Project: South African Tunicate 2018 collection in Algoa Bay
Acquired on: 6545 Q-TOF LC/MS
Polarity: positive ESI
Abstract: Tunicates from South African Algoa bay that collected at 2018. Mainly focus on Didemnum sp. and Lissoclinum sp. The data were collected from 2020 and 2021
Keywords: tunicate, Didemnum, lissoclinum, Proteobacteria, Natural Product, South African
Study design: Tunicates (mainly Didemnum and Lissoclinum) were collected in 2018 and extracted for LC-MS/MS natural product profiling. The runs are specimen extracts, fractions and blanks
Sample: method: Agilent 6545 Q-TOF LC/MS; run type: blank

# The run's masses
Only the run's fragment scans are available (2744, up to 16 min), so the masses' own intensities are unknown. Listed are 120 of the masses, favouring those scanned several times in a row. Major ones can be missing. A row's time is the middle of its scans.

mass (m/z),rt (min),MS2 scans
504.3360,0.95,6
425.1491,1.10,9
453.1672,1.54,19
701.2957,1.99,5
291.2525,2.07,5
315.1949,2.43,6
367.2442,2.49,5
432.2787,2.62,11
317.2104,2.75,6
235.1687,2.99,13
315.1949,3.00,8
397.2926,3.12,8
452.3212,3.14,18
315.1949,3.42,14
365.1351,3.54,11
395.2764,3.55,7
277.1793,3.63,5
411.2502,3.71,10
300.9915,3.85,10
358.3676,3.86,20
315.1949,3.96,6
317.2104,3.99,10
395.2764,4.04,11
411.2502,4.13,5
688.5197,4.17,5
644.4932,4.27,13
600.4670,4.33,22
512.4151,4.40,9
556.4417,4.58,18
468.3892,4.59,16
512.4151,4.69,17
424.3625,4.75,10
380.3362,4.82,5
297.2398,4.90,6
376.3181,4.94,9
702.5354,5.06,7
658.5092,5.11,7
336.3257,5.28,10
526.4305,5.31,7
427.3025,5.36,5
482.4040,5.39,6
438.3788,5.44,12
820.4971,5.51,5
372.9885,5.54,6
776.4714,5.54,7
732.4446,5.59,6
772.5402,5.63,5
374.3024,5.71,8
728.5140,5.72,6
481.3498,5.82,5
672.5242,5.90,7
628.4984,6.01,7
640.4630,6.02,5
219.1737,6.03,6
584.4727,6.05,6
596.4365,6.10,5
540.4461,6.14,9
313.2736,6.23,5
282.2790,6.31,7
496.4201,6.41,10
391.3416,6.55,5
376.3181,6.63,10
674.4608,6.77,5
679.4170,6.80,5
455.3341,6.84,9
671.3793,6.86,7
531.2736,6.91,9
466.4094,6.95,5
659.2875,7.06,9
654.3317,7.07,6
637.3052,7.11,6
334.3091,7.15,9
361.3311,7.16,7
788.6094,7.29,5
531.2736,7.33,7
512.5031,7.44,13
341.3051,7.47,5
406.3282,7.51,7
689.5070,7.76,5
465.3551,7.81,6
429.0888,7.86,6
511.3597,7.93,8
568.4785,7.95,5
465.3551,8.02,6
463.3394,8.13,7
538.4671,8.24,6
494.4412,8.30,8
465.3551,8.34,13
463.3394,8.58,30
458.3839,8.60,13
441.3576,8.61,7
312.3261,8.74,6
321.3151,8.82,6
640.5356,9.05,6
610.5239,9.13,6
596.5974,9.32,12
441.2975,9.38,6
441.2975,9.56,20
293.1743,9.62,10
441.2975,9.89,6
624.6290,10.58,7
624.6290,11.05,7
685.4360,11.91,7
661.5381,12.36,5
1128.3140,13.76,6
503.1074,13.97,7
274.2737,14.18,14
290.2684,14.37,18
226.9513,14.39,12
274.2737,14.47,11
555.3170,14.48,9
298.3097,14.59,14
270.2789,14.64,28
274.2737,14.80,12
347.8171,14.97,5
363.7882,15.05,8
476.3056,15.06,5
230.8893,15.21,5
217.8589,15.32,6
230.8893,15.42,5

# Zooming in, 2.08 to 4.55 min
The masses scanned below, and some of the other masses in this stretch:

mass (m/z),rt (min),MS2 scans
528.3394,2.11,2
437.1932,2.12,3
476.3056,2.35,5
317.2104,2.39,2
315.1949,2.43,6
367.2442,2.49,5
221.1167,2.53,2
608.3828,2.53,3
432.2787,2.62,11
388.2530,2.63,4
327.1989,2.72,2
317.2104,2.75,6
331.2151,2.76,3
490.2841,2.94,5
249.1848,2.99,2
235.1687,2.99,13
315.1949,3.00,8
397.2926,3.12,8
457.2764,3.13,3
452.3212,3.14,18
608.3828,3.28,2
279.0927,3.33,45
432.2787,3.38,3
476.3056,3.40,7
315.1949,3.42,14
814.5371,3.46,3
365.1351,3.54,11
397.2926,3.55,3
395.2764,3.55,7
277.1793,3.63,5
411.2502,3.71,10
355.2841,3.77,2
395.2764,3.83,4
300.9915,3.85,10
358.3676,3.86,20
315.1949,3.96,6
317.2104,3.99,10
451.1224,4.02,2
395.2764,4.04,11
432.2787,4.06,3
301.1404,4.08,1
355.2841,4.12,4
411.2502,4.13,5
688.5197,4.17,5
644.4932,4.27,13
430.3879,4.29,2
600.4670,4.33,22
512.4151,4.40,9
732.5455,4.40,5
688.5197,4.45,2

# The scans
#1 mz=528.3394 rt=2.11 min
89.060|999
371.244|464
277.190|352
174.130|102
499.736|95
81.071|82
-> By mass alone: 89.060 C4H9O2+, 81.071 C6H9+. Commonly read as 89.060 (polyethylene glycol unit), though other structures fit.

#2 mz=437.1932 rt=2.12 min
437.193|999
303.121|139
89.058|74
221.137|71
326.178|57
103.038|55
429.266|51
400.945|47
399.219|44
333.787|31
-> The ion is C24H30NaO6+. A better scan would help confirm this.

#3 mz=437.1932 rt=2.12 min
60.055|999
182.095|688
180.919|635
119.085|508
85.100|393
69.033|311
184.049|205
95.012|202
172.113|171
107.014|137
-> Ion formula probably C24H30NaO6+. A better scan would help confirm this.

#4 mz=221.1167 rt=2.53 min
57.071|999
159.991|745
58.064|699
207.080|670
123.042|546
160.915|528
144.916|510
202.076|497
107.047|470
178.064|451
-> Ion formula probably C13H17O3+. A better scan would help confirm this. Some main peaks are unassigned, so the spectrum may be mixed.

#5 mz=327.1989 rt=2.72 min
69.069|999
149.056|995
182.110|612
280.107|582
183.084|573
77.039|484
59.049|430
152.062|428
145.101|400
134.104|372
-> By mass alone: 77.039 C6H5+, 69.069 C5H9+, 59.049 C3H7O+.

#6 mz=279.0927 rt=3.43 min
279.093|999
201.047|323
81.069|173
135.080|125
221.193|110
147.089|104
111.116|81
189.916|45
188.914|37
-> Tentatively Triphenylphosphine oxide, O=P(c1ccccc1)(c1ccccc1)c1ccccc1 (C18H15OP, [M+H]+).

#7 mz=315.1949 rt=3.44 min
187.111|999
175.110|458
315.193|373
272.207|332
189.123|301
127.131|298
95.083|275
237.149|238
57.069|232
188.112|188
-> Tentatively CC(C)c1ccc2c(c1)C(=O)CC1C(C)(C(=O)O)CCCC21C or a related isomer (C20H26O3, [M+H]+).

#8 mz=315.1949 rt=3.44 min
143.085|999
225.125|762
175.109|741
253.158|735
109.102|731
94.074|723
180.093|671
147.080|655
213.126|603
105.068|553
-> Tentatively CC(C)c1ccc2c(c1)C(=O)CC1C(C)(C(=O)O)CCCC21C or a related isomer (C20H26O3, [M+H]+).

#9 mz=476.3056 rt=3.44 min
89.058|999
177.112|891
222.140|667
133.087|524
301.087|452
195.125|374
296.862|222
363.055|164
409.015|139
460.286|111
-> Ion formula probably C20H46NO11+. Estimated probability 0.69.
Annotated peaks:
  133.087 C6H13O3+
  177.112 C8H17O4+
  195.125 C11H17NO2+•
  222.140 C17H18+•

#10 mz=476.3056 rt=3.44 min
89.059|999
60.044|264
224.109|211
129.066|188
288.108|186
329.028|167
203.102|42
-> Ion formula probably C20H46NO11+. Estimated probability 0.69.
Annotated peaks:
  89.059 C4H9O2+

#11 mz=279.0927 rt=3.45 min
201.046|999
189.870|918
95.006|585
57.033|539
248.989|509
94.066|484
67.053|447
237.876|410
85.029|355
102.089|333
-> [M+H]+ of C18H15OP, probably Triphenylphosphine oxide, O=P(c1ccccc1)(c1ccccc1)c1ccccc1. Some main peaks are unassigned, so the spectrum may be mixed.

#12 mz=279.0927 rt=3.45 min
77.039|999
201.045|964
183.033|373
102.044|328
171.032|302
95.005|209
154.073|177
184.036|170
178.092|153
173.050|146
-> C18H15OP, seen as [M+H]+; assigned to Triphenylphosphine oxide, O=P(c1ccccc1)(c1ccccc1)c1ccccc1.

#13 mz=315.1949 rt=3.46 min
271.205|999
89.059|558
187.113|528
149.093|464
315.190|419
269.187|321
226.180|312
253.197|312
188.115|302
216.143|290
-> Ion C20H27O3+, likely [M+H]+ of C20H26O3; structure open.

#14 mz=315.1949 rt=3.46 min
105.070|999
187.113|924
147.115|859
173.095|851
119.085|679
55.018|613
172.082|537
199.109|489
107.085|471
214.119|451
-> The ion is C20H27O3+.

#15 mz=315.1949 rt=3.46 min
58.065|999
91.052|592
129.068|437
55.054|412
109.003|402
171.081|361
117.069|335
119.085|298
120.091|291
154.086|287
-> Ion formula probably C20H27O3+. Some main peaks are unassigned, so the spectrum may be mixed.

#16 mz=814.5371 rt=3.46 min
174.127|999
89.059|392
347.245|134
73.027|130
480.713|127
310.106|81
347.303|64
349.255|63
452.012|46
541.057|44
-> By mass alone: 174.127 C12H16N+, 89.059 C4H9O2+. Commonly read as 89.059 (polyethylene glycol unit), though other structures fit.

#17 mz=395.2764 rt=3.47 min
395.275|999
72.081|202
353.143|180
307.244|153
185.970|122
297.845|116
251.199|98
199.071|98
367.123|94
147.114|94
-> By mass alone: 72.081 C4H10N+.

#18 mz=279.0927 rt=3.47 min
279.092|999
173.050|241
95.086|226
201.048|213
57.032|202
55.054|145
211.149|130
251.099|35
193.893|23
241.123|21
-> Ion formula probably C18H16OP+.

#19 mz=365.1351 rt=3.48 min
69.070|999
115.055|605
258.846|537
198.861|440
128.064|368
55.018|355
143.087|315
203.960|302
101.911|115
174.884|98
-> Ion formula probably C20H22NaO5+. A better scan would help confirm this.

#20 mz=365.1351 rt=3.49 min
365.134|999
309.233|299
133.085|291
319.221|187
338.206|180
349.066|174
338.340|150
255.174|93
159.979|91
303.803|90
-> Ion formula probably C20H22NaO5+. A better scan would help confirm this.

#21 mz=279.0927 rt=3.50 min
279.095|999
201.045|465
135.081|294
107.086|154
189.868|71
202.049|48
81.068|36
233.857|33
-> Candidate ion formulas, none certain: C10H20N2O3PS+, score 0.43. Mass differences fit C6H6 to 201.045.

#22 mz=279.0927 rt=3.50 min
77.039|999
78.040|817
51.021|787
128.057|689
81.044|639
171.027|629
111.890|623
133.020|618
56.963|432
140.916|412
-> Ion formula probably C18H16OP+. A better scan would help confirm this. Some main peaks are unassigned, so the spectrum may be mixed.

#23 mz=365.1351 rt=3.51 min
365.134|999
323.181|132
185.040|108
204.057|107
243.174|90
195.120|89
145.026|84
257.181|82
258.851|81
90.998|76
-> Ion formula probably C20H22NaO5+. A better scan would help confirm this.

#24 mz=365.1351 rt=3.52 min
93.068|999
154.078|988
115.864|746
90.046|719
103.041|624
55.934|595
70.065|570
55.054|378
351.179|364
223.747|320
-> By mass alone: 70.065 C4H8N+, 55.054 C4H7+. Commonly read as 70.065 (proline immonium), though other structures fit.

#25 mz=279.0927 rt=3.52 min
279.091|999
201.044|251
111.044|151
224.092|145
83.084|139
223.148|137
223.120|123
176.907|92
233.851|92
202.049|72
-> Ion formula probably C18H16OP+.

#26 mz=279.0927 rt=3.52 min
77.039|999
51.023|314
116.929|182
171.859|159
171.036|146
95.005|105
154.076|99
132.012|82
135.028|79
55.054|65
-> The ion is C18H16OP+.

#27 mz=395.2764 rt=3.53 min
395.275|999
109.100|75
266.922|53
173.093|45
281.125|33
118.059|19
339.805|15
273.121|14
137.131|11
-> Ion formula probably C21H40NaO5+.

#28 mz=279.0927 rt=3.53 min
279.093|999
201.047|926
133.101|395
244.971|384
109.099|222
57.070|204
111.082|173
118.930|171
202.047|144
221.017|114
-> [M+H]+ of C18H15OP, probably Triphenylphosphine oxide, O=P(c1ccccc1)(c1ccccc1)c1ccccc1.

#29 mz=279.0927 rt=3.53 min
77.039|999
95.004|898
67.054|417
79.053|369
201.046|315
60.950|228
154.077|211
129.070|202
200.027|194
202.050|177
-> The ion is C18H16OP+.

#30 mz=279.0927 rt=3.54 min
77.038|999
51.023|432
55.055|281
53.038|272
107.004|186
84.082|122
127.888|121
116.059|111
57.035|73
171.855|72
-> Candidate ion formulas, none certain: C17H12FN2O+, score 0.10. By mass alone: 77.038 C6H5+, 55.055 C4H7+, 53.038 C4H5+, 51.023 C4H3+.

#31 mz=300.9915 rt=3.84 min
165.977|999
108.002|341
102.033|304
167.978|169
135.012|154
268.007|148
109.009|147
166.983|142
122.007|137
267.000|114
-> The ion is C14H9N2S3+. A better scan would help confirm this.

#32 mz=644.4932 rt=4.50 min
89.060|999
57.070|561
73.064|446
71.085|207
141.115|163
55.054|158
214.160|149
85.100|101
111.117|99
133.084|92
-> Tentatively CCCCCCCCCCCCOCCOCCOCCOCCOCCOCCOCCOCCOCCOCCO or a related isomer (C32H66O11, [M+NH4]+). Estimated probability 0.52. Class: Organooxygen compounds.
Annotated peaks:
  55.054 C4H7+
  57.070 C4H9+
  71.085 C5H11+
  73.064 C4H9O+
  89.060 C4H9O2+
  111.117 C8H15+
  214.160 C15H20N+
Ranked candidates for C32H66O11 [M+NH4]+:
  CCCCCCCCCCCCOCCOCCOCCOCCOCCOCCOCCOCCOCCOCCO: 41%
  CCCCCCCCCCOCCOCCOCCOCCOCCOCCOCCOCCOCCOCCOCC: 7%
  CCCCCCCCOCCOCCOCCOCCOCCOCCOCCOCCOCCOCCOCCCC: 4%
  other: 48%

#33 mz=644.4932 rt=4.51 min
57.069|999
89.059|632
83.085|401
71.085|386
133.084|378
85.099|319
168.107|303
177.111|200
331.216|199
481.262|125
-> Tentatively CCCCCCCCCCCCOCCOCCOCCOCCOCCOCCOCCOCCOCCOCCO or a related isomer (C32H66O11, [M+NH4]+). A better scan would help confirm this. Estimated probability 0.52.
Annotated peaks:
  57.069 C4H9+
  71.085 C5H11+
  83.085 C6H11+
  89.059 C4H9O2+

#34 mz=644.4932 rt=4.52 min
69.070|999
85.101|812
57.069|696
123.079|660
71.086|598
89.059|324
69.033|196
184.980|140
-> Ion formula probably C32H70NO11+. Estimated probability 0.62.
Annotated peaks:
  57.069 C4H9+
  69.033 C4H5O+
  69.070 C5H9+
  71.086 C5H11+
  85.101 C6H13+
  89.059 C4H9O2+
Ranked candidates for C32H66O11 [M+NH4]+:
  CCCCCCCCCCCCOCCOCCOCCOCCOCCOCCOCCOCCOCCOCCO: 34%
  other: 66%

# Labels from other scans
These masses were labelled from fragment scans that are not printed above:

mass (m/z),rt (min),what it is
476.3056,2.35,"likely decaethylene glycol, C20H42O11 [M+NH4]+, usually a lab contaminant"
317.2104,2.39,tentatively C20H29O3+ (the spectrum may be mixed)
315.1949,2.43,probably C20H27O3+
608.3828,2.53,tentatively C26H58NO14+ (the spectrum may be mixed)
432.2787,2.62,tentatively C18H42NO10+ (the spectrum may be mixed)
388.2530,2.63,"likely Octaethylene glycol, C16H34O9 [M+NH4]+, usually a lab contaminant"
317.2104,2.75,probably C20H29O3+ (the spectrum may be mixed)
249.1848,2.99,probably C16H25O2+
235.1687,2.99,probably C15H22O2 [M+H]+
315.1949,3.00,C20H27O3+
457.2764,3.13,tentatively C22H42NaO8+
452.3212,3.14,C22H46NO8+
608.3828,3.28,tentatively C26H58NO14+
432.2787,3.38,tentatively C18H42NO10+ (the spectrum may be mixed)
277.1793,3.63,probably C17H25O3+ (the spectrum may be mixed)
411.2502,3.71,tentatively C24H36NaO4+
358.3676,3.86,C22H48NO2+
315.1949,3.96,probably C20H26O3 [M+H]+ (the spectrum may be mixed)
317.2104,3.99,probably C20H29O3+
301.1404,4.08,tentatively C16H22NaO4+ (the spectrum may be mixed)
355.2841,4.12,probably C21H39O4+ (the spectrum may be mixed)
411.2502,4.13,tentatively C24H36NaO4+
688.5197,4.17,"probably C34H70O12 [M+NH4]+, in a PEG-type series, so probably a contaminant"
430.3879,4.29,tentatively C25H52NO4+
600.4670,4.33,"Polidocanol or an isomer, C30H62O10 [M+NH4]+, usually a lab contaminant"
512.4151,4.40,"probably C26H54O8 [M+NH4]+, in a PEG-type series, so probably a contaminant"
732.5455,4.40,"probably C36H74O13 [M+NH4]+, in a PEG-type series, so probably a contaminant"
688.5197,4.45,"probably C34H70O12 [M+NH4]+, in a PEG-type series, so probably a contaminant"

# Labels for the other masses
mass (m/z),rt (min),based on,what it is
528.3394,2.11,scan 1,unknown
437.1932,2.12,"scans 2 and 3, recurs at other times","probably C24H30NaO6+ (perhaps background, or a peak's tail)"
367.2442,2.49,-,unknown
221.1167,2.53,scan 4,tentatively C13H17O3+ (the spectrum may be mixed)
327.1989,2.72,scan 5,unknown
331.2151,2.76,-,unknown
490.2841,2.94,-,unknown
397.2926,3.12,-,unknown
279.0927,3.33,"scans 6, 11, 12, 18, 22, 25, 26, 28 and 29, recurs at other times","likely Triphenylphosphine oxide, C18H15OP [M+H]+ (the spectrum may be mixed), usually a lab contaminant (perhaps background, or a peak's tail)"
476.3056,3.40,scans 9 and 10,tentatively C20H46NO11+
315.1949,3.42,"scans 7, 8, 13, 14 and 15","tentatively CC(C)c1ccc2c(c1)C(=O)CC1C(C)(C(=O)O)CCCC21C or an isomer, C20H26O3 [M+H]+"
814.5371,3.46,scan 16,unknown
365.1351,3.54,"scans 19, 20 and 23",tentatively C20H22NaO5+
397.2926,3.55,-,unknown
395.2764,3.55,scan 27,tentatively C21H40NaO5+
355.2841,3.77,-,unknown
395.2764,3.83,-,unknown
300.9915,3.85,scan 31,probably C14H9N2S3+
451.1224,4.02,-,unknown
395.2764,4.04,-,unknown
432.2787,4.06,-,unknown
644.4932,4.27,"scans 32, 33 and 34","tentatively CCCCCCCCCCCCOCCOCCOCCOCCOCCOCCOCCOCCOCCOCCO or an isomer, C32H66O11 [M+NH4]+, usually a lab contaminant"